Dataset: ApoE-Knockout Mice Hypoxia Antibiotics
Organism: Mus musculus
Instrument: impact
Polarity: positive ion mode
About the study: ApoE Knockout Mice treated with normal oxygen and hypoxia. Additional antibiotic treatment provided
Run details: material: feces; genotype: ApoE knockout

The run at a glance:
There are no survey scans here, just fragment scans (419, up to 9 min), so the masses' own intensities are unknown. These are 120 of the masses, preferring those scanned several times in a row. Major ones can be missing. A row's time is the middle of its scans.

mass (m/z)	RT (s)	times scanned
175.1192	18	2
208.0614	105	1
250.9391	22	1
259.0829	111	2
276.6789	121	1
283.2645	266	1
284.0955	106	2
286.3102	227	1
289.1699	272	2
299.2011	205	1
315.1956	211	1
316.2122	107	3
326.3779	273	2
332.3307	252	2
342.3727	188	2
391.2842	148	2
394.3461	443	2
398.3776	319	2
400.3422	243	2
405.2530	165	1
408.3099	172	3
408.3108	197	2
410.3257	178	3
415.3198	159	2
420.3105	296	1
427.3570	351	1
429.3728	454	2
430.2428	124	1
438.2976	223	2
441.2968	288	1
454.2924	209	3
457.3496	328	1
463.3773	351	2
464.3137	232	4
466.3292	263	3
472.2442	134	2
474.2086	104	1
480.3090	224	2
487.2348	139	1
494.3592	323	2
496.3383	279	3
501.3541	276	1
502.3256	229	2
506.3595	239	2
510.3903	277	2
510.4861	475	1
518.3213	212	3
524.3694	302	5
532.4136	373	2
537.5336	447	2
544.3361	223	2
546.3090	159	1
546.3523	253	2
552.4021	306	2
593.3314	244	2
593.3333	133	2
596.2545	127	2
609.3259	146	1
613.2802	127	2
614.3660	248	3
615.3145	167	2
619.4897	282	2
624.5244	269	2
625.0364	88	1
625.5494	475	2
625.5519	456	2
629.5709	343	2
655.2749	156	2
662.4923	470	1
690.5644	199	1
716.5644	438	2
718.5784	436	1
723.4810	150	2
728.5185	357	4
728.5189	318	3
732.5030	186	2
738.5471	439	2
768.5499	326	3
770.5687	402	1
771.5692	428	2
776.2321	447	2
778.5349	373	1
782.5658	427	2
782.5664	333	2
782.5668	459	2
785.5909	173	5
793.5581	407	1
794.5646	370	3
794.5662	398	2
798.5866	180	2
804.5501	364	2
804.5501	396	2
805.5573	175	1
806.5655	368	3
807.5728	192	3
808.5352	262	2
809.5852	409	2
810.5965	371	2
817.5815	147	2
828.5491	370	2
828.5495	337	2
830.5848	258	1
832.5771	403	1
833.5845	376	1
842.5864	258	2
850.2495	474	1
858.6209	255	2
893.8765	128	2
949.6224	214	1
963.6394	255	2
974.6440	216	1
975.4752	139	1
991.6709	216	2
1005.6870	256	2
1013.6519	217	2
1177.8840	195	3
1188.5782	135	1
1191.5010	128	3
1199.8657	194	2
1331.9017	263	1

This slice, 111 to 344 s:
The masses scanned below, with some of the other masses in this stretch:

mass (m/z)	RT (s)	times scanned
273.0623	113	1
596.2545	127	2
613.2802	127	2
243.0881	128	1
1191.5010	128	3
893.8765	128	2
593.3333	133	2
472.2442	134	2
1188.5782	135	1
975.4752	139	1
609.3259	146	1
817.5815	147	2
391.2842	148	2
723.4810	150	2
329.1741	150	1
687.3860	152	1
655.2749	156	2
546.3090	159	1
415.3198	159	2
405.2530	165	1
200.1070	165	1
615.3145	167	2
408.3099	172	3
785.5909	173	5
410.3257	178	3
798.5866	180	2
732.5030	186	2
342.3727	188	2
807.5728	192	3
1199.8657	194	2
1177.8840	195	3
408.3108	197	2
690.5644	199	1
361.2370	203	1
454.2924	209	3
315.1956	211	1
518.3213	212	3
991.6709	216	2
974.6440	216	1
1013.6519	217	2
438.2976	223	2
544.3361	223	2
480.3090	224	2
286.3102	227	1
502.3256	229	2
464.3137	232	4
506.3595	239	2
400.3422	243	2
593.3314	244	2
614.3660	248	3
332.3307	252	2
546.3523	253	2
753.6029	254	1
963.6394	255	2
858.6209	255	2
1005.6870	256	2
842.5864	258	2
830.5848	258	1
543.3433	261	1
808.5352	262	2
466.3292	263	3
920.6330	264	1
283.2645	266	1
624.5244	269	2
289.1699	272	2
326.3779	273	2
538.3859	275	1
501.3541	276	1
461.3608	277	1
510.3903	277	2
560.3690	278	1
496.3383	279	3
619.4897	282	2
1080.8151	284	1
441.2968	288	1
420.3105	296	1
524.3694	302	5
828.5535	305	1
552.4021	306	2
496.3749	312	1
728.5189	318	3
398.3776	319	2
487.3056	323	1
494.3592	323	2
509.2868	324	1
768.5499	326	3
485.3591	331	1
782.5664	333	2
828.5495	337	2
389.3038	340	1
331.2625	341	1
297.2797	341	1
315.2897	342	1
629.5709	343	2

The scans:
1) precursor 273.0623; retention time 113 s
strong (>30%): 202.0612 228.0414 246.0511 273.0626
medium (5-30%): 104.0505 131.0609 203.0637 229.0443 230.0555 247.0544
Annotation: C12H9N4O4+; most likely C12H8N4O4 as [M+H]+. No structure assigned. Likely class: Pteridines and derivatives.
Ranked candidates for C12H8N4O4 [M+H]+:
- 10-methyl-2,4-dioxobenzo[g]pteridine-7-carboxylic acid, Cn1c2nc(=O)[nH]c(=O)c-2nc2cc(C(=O)O)ccc21, p=0.25
- 7-methyl-2,4-dioxo-1H-benzo[g]pteridine-8-carboxylic acid, Cc1cc2nc3c(=O)[nH]c(=O)[nH]c3nc2cc1C(=O)O, p=0.18
- 8-methyl-2,4-dioxo-1H-benzo[g]pteridine-7-carboxylic acid, Cc1cc2nc3[nH]c(=O)[nH]c(=O)c3nc2cc1C(=O)O, p=0.11
- 4-(2,6-dioxo-3,5-dihydropurin-8-yl)benzoic acid, O=C1NC(=O)C2N=C(c3ccc(C(=O)O)cc3)N=C2N1, p=0.05
- other, p=0.41
Assigned peaks:
- m/z 273.0626 C12H9N4O4+ (precursor)
- m/z 246.0511 C11H8N3O4+ (loss of HCN)
- m/z 230.0555 C11H8N3O3+ (loss of HNCO)
- m/z 228.0414 C11H6N3O3+ (loss of CH3NO)
- m/z 202.0612 C10H8N3O2+ (loss of C2HNO2)
- m/z 131.0609 C8H7N2+
- m/z 104.0505 C7H6N+

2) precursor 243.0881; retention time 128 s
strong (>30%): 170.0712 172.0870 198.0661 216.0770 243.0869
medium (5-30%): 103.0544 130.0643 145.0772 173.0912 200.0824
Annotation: Level 2: lumichrome | C12H10N4O2 | [M+H]+ | Cc1cc2nc3[nH]c(=O)[nH]c(=O)c3nc2cc1C Regioisomers cannot be ruled out by MS2. Belongs to Pteridines and derivatives.
Assigned peaks:
- m/z 243.0869 C12H11N4O2+ (precursor)
- m/z 216.0770 C11H10N3O2+ (loss of HCN)
- m/z 200.0824 C11H10N3O+ (loss of HNCO)
- m/z 198.0661 C11H8N3O+ (loss of CH3NO)
- m/z 172.0870 C10H10N3+ (loss of C2HNO2)
- m/z 170.0712 C10H8N3+ (loss of C2H3NO2)
- m/z 145.0772 C9H9N2+ (loss of C3H2N2O2)
- m/z 130.0643 C9H8N+
- m/z 103.0544 C8H7+

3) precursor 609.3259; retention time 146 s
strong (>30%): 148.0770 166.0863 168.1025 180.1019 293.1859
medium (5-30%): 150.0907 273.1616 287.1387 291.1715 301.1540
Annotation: C33H45N4O7+; most likely C33H44N4O7 as [M+H]+. No structure assigned. Likely class: Tetrapyrroles and derivatives.
Assigned peaks:
- m/z 301.1540 C17H21N2O3+
- m/z 293.1859 C16H25N2O3+
- m/z 291.1715 C16H23N2O3+
- m/z 287.1387 C16H19N2O3+
- m/z 273.1616 C16H21N2O2+
- m/z 180.1019 C10H14NO2+
- m/z 168.1025 C9H14NO2+
- m/z 166.0863 C9H12NO2+
- m/z 150.0907 C9H12NO+
- m/z 148.0770 C9H10NO+

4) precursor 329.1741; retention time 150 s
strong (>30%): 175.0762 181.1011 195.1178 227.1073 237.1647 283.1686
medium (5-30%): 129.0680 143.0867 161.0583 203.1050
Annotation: Composition C20H25O4+; not identified further.
Assigned peaks:
- m/z 283.1686 C19H23O2+ (loss of CH2O2)
- m/z 237.1647 C18H21+ (loss of C2H4O4)
- m/z 227.1073 C15H15O2+
- m/z 195.1178 C15H15+
- m/z 181.1011 C14H13+
- m/z 175.0762 C11H11O2+
- m/z 143.0867 C11H11+

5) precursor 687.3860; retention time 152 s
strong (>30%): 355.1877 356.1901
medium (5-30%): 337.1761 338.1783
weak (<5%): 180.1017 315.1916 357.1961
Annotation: Composition C40H56NaO8+; not identified further.
Assigned peaks:
- m/z 355.1877 C20H28NaO4+
- m/z 337.1761 C20H26NaO3+

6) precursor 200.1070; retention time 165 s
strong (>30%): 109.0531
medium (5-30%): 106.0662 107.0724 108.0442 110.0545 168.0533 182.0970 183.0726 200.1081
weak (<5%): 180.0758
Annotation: C13H14NO+; most likely C13H13NO as [M+H]+. No structure assigned. Likely class: Benzene and substituted derivatives.
Assigned peaks:
- m/z 200.1081 C13H14NO+ (precursor)
- m/z 182.0970 C13H12N+ (loss of H2O)
- m/z 109.0531 C6H7NO+•
- m/z 108.0442 C6H6NO+ (loss of C7H8)
- m/z 107.0724 C7H9N+•
- m/z 106.0662 C7H8N+ (loss of C6H6O)

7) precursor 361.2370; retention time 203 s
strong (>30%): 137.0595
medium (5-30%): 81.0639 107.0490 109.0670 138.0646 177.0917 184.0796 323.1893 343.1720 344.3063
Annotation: Composition C22H33O4+; not identified further.
Assigned peaks:
- m/z 177.0917 C11H13O2+
- m/z 137.0595 C8H9O2+
- m/z 107.0490 C7H7O+

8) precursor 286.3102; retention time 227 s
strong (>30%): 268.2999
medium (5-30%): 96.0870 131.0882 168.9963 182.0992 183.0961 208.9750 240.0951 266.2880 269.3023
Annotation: Composition C18H40NO+; not identified further.
Assigned peaks:
- m/z 268.2999 C18H38N+ (loss of H2O)

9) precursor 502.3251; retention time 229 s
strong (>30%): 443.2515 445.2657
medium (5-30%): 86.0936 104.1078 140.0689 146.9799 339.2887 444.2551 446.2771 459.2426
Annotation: Composition C24H50NNaO6P+; not identified further. Likely class: Glycerophospholipids.
Assigned peaks:
- m/z 445.2657 C21H43NaO6P+ (loss of C3H7N)
- m/z 443.2515 C21H41NaO6P+ (loss of C3H9N)
- m/z 140.0689 C5H11NNaO2+
- m/z 104.1078 C5H14NO+

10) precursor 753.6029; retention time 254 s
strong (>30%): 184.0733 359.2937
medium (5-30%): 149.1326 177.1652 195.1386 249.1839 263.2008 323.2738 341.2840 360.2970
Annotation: Tentative: Lithocholic acid (C24H40O3, [2M+H]+), CC(CCC(=O)O)C1CCC2C3CCC4CC(O)CCC4(C)C3CCC12C, or a close isomer. Class: Steroids and steroid derivatives.
Assigned peaks:
- m/z 359.2937 C24H39O2+
- m/z 341.2840 C24H37O+
- m/z 323.2738 C24H35+
- m/z 263.2008 C17H27O2+
- m/z 249.1839 C16H25O2+
- m/z 195.1386 C12H19O2+
- m/z 177.1652 C13H21+
- m/z 149.1326 C11H17+

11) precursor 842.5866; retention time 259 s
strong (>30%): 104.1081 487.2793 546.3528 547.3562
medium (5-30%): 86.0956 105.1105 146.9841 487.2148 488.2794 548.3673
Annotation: Ion formula probably C46H85NO10P+. This scan alone may not settle the call.
Assigned peaks:
- m/z 548.3673 C28H55NO7P+
- m/z 488.2794 C24H43NO7P+
- m/z 487.2793 C25H44O7P+
- m/z 146.9841 C4H4O4P+
- m/z 104.1081 C5H14NO+
- m/z 86.0956 C5H12N+

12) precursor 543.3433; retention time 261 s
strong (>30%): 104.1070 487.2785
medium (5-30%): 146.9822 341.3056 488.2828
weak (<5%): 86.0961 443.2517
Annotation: Probably LPS 18:0, C24H48NO9P, as [M+NH4]+. This ion alone may not settle the call.
Assigned peaks:
- m/z 487.2785 C20H44N2O9P+ (loss of C4H8)
- m/z 104.1070 C5H14NO+

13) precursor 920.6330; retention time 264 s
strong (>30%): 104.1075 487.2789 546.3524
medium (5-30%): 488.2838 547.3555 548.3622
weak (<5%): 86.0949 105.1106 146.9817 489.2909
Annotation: Ion formula probably C52H91NO10P+. This scan alone may not settle the call.
Assigned peaks:
- m/z 104.1075 C5H14NO+

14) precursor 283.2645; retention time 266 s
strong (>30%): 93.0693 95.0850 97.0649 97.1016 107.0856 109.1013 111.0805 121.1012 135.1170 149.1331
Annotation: C18H35O2+; most likely C18H34O2 as [M+H]+. No structure assigned. Likely class: Fatty Acyls.
Assigned peaks:
- m/z 149.1331 C11H17+
- m/z 135.1170 C10H15+
- m/z 121.1012 C9H13+
- m/z 111.0805 C7H11O+
- m/z 109.1013 C8H13+
- m/z 107.0856 C8H11+
- m/z 97.1016 C7H13+
- m/z 97.0649 C6H9O+
- m/z 95.0850 C7H11+
- m/z 93.0693 C7H9+

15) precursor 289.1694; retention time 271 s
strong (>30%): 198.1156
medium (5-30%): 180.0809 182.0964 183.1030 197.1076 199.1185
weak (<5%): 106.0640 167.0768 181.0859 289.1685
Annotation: Tentatively DTPD, Cc1ccccc1Nc1ccc(Nc2ccccc2C)cc1 (C20H20N2, [M+H]+). Likely class: Benzene and substituted derivatives.
Ranked candidates for C20H20N2 [M+H]+:
- DTPD, Cc1ccccc1Nc1ccc(Nc2ccccc2C)cc1, p=0.68
- 1-N,4-N-bis(4-methylphenyl)benzene-1,4-diamine, Cc1ccc(Nc2ccc(Nc3ccc(C)cc3)cc2)cc1, p=0.08
- 1-N,4-N-bis(3-methylphenyl)benzene-1,4-diamine, Cc1cccc(Nc2ccc(Nc3cccc(C)c3)cc2)c1, p=0.03
- other, p=0.21
Assigned peaks:
- m/z 289.1685 C20H21N2+ (precursor)
- m/z 198.1156 C13H14N2+•
- m/z 197.1076 C13H13N2+ (loss of C7H8)
- m/z 183.1030 C13H13N+•
- m/z 182.0964 C13H12N+
- m/z 180.0809 C13H10N+

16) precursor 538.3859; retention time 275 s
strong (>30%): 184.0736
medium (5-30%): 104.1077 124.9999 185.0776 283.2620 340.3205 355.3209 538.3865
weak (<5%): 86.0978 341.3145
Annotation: Fragments are those of a lysophosphatidylcholine. Mass fits LPC 19:0, C27H56NO7P, as [M+H]+. Branching and the place of the chain on the backbone are not determined.
Assigned peaks:
- m/z 538.3865 C27H57NO7P+ (precursor)
- m/z 355.3209 C22H43O3+
- m/z 340.3205 C21H42NO2+
- m/z 283.2620 C18H35O2+
- m/z 184.0736 C5H15NO4P+
- m/z 124.9999 C2H6O4P+
- m/z 104.1077 C5H14NO+

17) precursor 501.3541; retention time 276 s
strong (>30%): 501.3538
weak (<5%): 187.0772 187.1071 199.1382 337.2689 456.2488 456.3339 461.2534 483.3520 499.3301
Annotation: Ion formula probably C29H50NaO5+. This ion alone may not settle the call.

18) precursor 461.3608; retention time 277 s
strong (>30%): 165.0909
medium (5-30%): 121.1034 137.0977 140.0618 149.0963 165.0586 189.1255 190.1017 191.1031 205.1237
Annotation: C29H49O4+; most likely C29H48O4 as [M+H]+. No structure assigned. Likely class: Prenol lipids.
Ranked candidates for C29H48O4 [M+H]+:
- 13'-carboxy-alpha-tocopherol, Cc1c(C)c2c(c(C)c1O)CCC(C)(CCCC(C)CCCC(C)CCCC(C)C(=O)O)O2, p=0.40
- other, p=0.60
Assigned peaks:
- m/z 205.1237 C13H17O2+
- m/z 165.0909 C10H13O2+
- m/z 149.0963 C10H13O+
- m/z 140.0618 C11H8+•

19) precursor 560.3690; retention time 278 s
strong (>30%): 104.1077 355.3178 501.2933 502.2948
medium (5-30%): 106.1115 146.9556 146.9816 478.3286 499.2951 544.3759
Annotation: Comes out with scan 16, and the two masses fit one molecule, C27H56NO7P, as [M+H]+ there and [M+Na]+ here. Probably LPC 19:0, C27H56NO7P, as [M+Na]+.
Assigned peaks:
- m/z 501.2933 C24H47NaO7P+ (loss of C3H9N)
- m/z 146.9816 C2H5NaO4P+
- m/z 104.1077 C5H14NO+

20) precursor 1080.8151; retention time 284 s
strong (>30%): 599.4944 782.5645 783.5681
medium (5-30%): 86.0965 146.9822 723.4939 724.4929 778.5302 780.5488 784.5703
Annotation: Low-mass fragments fit 86.0965 C5H12N+. Often a marker: 86.0965 (leucine or isoleucine immonium); isomers are possible.

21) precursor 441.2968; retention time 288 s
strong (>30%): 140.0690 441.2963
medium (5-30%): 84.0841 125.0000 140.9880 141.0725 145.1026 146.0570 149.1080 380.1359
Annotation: Ion formula probably C26H42NaO4+. This ion alone may not settle the call.

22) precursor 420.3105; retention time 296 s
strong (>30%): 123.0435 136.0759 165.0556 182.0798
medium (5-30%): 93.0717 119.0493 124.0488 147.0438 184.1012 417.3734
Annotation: Likely Tyr-C16:0, CCCCCCCCCCCCCCCC(=O)NC(Cc1ccc(O)cc1)C(=O)O or a close isomer (C25H41NO4, [M+H]+). Likely class: Carboxylic acids and derivatives. This scan alone may not settle the call.
Ranked candidates for C25H41NO4 [M+H]+:
- Tyr-C16:0, CCCCCCCCCCCCCCCC(=O)NC(Cc1ccc(O)cc1)C(=O)O, p=0.33
- other, p=0.67
Assigned peaks:
- m/z 165.0556 C9H9O3+
- m/z 147.0438 C9H7O2+
- m/z 136.0759 C8H10NO+
- m/z 123.0435 C7H7O2+
- m/z 119.0493 C8H7O+

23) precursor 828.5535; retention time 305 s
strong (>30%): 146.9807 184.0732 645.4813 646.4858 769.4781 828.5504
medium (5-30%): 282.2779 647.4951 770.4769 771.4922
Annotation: Ion formula probably C46H80NNaO8P+.
Assigned peaks:
- m/z 828.5504 C46H80NNaO8P+ (precursor)
- m/z 771.4922 C43H73NaO8P+ (loss of C3H7N)
- m/z 770.4769 C42H70NNaO8P+ (loss of C4H10)
- m/z 769.4781 C43H71NaO8P+ (loss of C3H9N)
- m/z 282.2779 C18H36NO+
- m/z 146.9807 C2H5NaO4P+

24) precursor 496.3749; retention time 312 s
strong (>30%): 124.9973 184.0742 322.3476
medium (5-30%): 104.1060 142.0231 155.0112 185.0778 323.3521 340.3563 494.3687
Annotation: C25H55NO6P+; most likely C25H54NO6P as [M+H]+. No structure assigned. Likely class: Glycerophospholipids.
Assigned peaks:
- m/z 340.3563 C22H46NO+
- m/z 322.3476 C22H44N+
- m/z 184.0742 C5H15NO4P+
- m/z 155.0112 C3H8O5P+
- m/z 104.1060 C5H14NO+

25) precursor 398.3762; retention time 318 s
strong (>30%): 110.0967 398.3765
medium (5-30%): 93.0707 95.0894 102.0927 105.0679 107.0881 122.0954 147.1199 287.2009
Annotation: Ion formula probably C28H48N+.

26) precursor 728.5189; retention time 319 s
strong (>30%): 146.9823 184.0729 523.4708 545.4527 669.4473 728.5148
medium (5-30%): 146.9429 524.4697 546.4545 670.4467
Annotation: C38H76NNaO8P+; most likely C38H76NO8P as [M+Na]+. No structure assigned. Likely class: Glycerophospholipids.
Assigned peaks:
- m/z 728.5148 C38H76NNaO8P+ (precursor)
- m/z 670.4467 C34H66NNaO8P+ (loss of C4H10)
- m/z 669.4473 C35H67NaO8P+ (loss of C3H9N)
- m/z 524.4697 C32H62NO4+
- m/z 146.9823 C2H5NaO4P+

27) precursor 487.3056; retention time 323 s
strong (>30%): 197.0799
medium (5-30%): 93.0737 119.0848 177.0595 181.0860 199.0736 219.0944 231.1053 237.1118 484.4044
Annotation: Ion formula probably C29H43O6+.
Ranked candidates for C29H42O6 [M+H]+:
- Kendomycin, CC1=CC(C)CCC2OC(C3=C(O)C(=O)C(C)=C4OC(O)(C=C43)C(C)CC(C)C1)C(C)C(O)C2C, p=0.15
- other, p=0.85
Assigned peaks:
- m/z 237.1118 C13H17O4+
- m/z 197.0799 C10H13O4+
- m/z 181.0860 C10H13O3+
- m/z 119.0848 C9H11+

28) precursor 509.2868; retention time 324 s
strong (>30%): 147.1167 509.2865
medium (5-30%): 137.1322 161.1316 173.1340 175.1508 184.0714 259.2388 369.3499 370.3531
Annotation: Low-mass fragments fit 147.1167 C11H15+, 137.1322 C10H17+.

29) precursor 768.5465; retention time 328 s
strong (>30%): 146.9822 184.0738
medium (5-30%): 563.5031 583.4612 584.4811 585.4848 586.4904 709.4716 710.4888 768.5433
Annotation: Ion formula probably C43H79NO8P+.
Assigned peaks:
- m/z 585.4848 C38H65O4+
- m/z 563.5031 C36H67O4+
- m/z 184.0738 C5H15NO4P+

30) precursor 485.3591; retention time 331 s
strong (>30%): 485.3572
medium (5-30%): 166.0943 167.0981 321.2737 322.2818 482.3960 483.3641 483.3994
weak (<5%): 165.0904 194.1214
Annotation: Ion formula probably C29H50NaO4+. This ion alone may not settle the call.

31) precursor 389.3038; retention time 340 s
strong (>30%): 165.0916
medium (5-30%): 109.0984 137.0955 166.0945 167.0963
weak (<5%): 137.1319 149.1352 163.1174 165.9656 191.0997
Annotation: Ion formula probably C25H41O3+. This scan alone may not settle the call.
Assigned peaks:
- m/z 165.0916 C10H13O2+
- m/z 137.1319 C10H17+
- m/z 137.0955 C9H13O+

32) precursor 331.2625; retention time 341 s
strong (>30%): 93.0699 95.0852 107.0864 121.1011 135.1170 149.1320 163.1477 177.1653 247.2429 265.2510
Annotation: Ion formula probably C22H35O2+.
Assigned peaks:
- m/z 265.2510 C18H33O+ (loss of C4H2O)
- m/z 247.2429 C18H31+ (loss of C4H4O2)
- m/z 163.1477 C12H19+
- m/z 149.1320 C11H17+
- m/z 135.1170 C10H15+
- m/z 121.1011 C9H13+
- m/z 107.0864 C8H11+
- m/z 95.0852 C7H11+
- m/z 93.0699 C7H9+

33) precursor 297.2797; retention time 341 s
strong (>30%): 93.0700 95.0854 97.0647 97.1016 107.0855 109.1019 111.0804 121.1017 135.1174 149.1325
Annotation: Composition C19H37O2+; not identified further. Likely class: Fatty Acyls.
Assigned peaks:
- m/z 149.1325 C11H17+
- m/z 135.1174 C10H15+
- m/z 121.1017 C9H13+
- m/z 111.0804 C7H11O+
- m/z 109.1019 C8H13+
- m/z 107.0855 C8H11+
- m/z 97.1016 C7H13+
- m/z 97.0647 C6H9O+
- m/z 95.0854 C7H11+
- m/z 93.0700 C7H9+

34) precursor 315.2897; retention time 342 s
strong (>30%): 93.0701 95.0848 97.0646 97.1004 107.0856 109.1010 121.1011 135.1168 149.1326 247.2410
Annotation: C19H39O3+; most likely C19H38O3 as [M+H]+. No structure assigned. Likely class: Fatty Acyls.
Assigned peaks:
- m/z 247.2410 C18H31+
- m/z 149.1326 C11H17+
- m/z 135.1168 C10H15+
- m/z 121.1011 C9H13+
- m/z 109.1010 C8H13+
- m/z 107.0856 C8H11+
- m/z 97.1004 C7H13+
- m/z 97.0646 C6H9O+
- m/z 95.0848 C7H11+
- m/z 93.0701 C7H9+

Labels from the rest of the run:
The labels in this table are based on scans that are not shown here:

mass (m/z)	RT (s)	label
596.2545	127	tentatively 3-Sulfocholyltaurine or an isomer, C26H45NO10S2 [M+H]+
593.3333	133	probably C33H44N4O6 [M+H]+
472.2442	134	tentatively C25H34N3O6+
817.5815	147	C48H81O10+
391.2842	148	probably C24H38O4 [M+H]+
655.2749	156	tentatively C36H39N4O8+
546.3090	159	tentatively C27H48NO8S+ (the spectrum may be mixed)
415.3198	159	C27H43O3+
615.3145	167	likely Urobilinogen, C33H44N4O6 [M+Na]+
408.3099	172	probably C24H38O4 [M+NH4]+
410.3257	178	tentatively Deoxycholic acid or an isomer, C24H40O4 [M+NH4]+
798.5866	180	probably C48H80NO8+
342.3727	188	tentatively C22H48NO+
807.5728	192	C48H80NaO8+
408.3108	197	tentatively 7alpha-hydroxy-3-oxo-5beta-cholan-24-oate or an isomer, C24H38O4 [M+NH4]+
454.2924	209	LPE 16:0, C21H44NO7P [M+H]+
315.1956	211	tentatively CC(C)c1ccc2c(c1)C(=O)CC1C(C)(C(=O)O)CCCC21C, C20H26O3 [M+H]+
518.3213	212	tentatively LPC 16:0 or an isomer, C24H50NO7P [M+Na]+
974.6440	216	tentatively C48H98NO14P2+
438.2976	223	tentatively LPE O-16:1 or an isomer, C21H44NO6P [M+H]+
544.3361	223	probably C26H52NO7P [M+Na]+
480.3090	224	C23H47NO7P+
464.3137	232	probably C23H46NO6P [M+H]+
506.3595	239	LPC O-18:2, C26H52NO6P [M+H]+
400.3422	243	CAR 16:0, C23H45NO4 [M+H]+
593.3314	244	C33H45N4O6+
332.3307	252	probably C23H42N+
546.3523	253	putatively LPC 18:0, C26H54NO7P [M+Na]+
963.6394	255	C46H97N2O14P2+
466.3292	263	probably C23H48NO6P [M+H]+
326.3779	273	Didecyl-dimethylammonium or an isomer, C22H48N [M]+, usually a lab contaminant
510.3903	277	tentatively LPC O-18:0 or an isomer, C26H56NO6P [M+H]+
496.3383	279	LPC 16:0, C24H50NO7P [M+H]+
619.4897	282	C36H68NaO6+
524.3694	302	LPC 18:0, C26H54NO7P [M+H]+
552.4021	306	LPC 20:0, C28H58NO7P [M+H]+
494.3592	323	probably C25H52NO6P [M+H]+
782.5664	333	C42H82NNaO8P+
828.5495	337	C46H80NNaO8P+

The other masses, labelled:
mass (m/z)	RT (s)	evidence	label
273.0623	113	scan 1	probably C12H8N4O4 [M+H]+
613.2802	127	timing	probably [M+NH4]+ of the molecule that gives 596.2545 (tentatively 3-Sulfocholyltaurine or an isomer)
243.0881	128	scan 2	putatively lumichrome, C12H10N4O2 [M+H]+
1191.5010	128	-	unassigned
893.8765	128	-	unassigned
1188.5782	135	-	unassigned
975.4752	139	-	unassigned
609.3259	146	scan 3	probably C33H44N4O7 [M+H]+
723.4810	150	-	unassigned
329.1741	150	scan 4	C20H25O4+
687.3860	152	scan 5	C40H56NaO8+
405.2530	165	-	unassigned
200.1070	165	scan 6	probably C13H13NO [M+H]+
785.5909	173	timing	probably [2M+H]+ of the molecule that gives 410.3257 (tentatively Deoxycholic acid or an isomer)
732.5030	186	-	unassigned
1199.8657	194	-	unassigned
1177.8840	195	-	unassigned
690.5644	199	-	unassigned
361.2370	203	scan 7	C22H33O4+
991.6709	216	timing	probably [2M+H]+ of the molecule that gives 518.3213 (tentatively LPC 16:0 or an isomer)
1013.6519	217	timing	probably [2M+Na]+ of the molecule that gives 518.3213 (tentatively LPC 16:0 or an isomer)
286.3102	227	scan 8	C18H40NO+
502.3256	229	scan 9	C24H50NNaO6P+
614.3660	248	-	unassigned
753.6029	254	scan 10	tentatively Lithocholic acid or an isomer, C24H40O3 [2M+H]+
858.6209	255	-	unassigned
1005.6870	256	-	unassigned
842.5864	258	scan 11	tentatively C46H85NO10P+
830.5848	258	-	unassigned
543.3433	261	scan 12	likely LPS 18:0, C24H48NO9P [M+NH4]+
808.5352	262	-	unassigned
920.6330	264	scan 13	tentatively C52H91NO10P+
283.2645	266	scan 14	probably C18H34O2 [M+H]+
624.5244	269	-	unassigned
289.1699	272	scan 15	tentatively DTPD, C20H20N2 [M+H]+, usually a lab contaminant
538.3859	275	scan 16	LPC 19:0, C27H56NO7P [M+H]+
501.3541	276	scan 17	tentatively C29H50NaO5+
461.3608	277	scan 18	probably C29H48O4 [M+H]+
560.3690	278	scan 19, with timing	probably [M+Na]+ of the molecule that gives 538.3859 (LPC 19:0)
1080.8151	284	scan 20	unassigned
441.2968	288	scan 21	tentatively C26H42NaO4+
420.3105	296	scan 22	likely Tyr-C16:0 or an isomer, C25H41NO4 [M+H]+
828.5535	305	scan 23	tentatively C46H80NNaO8P+
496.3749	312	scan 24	probably C25H54NO6P [M+H]+
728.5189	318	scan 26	probably C38H76NO8P [M+Na]+
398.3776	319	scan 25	tentatively C28H48N+
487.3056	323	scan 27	tentatively C29H43O6+
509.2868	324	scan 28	unassigned
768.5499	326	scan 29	tentatively C43H79NO8P+
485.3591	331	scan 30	tentatively C29H50NaO4+
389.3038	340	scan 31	tentatively C25H41O3+
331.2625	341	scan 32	tentatively C22H35O2+
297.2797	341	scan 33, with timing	probably [M+H-H2O]+ of the molecule that gives 315.2897 (C19H38O3)
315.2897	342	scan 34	probably C19H38O3 [M+H]+
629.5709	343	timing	probably [2M+H]+ of the molecule that gives 315.2897 (C19H38O3)

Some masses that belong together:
- At 127 s, 2 masses probably come from one molecule, tentatively 3-Sulfocholyltaurine or an isomer (C26H45NO10S2): 596.2545 [M+H]+ and 613.2802 [M+NH4]+.
- At 178 s, 2 masses probably come from one molecule, tentatively Deoxycholic acid or an isomer (C24H40O4): 410.3257 [M+NH4]+ and 785.5909 [2M+H]+.
- At 212 s, 3 masses probably come from one molecule, tentatively LPC 16:0 or an isomer (C24H50NO7P): 518.3213 [M+Na]+, 991.6709 [2M+H]+ and 1013.6519 [2M+Na]+.
- At 275 s, 2 masses probably come from one molecule, LPC 19:0 (C27H56NO7P): 538.3859 [M+H]+ and 560.3690 [M+Na]+.
- At 342 s, 3 masses probably come from one molecule, C19H38O3: 315.2897 [M+H]+, 297.2797 [M+H-H2O]+ and 629.5709 [2M+H]+.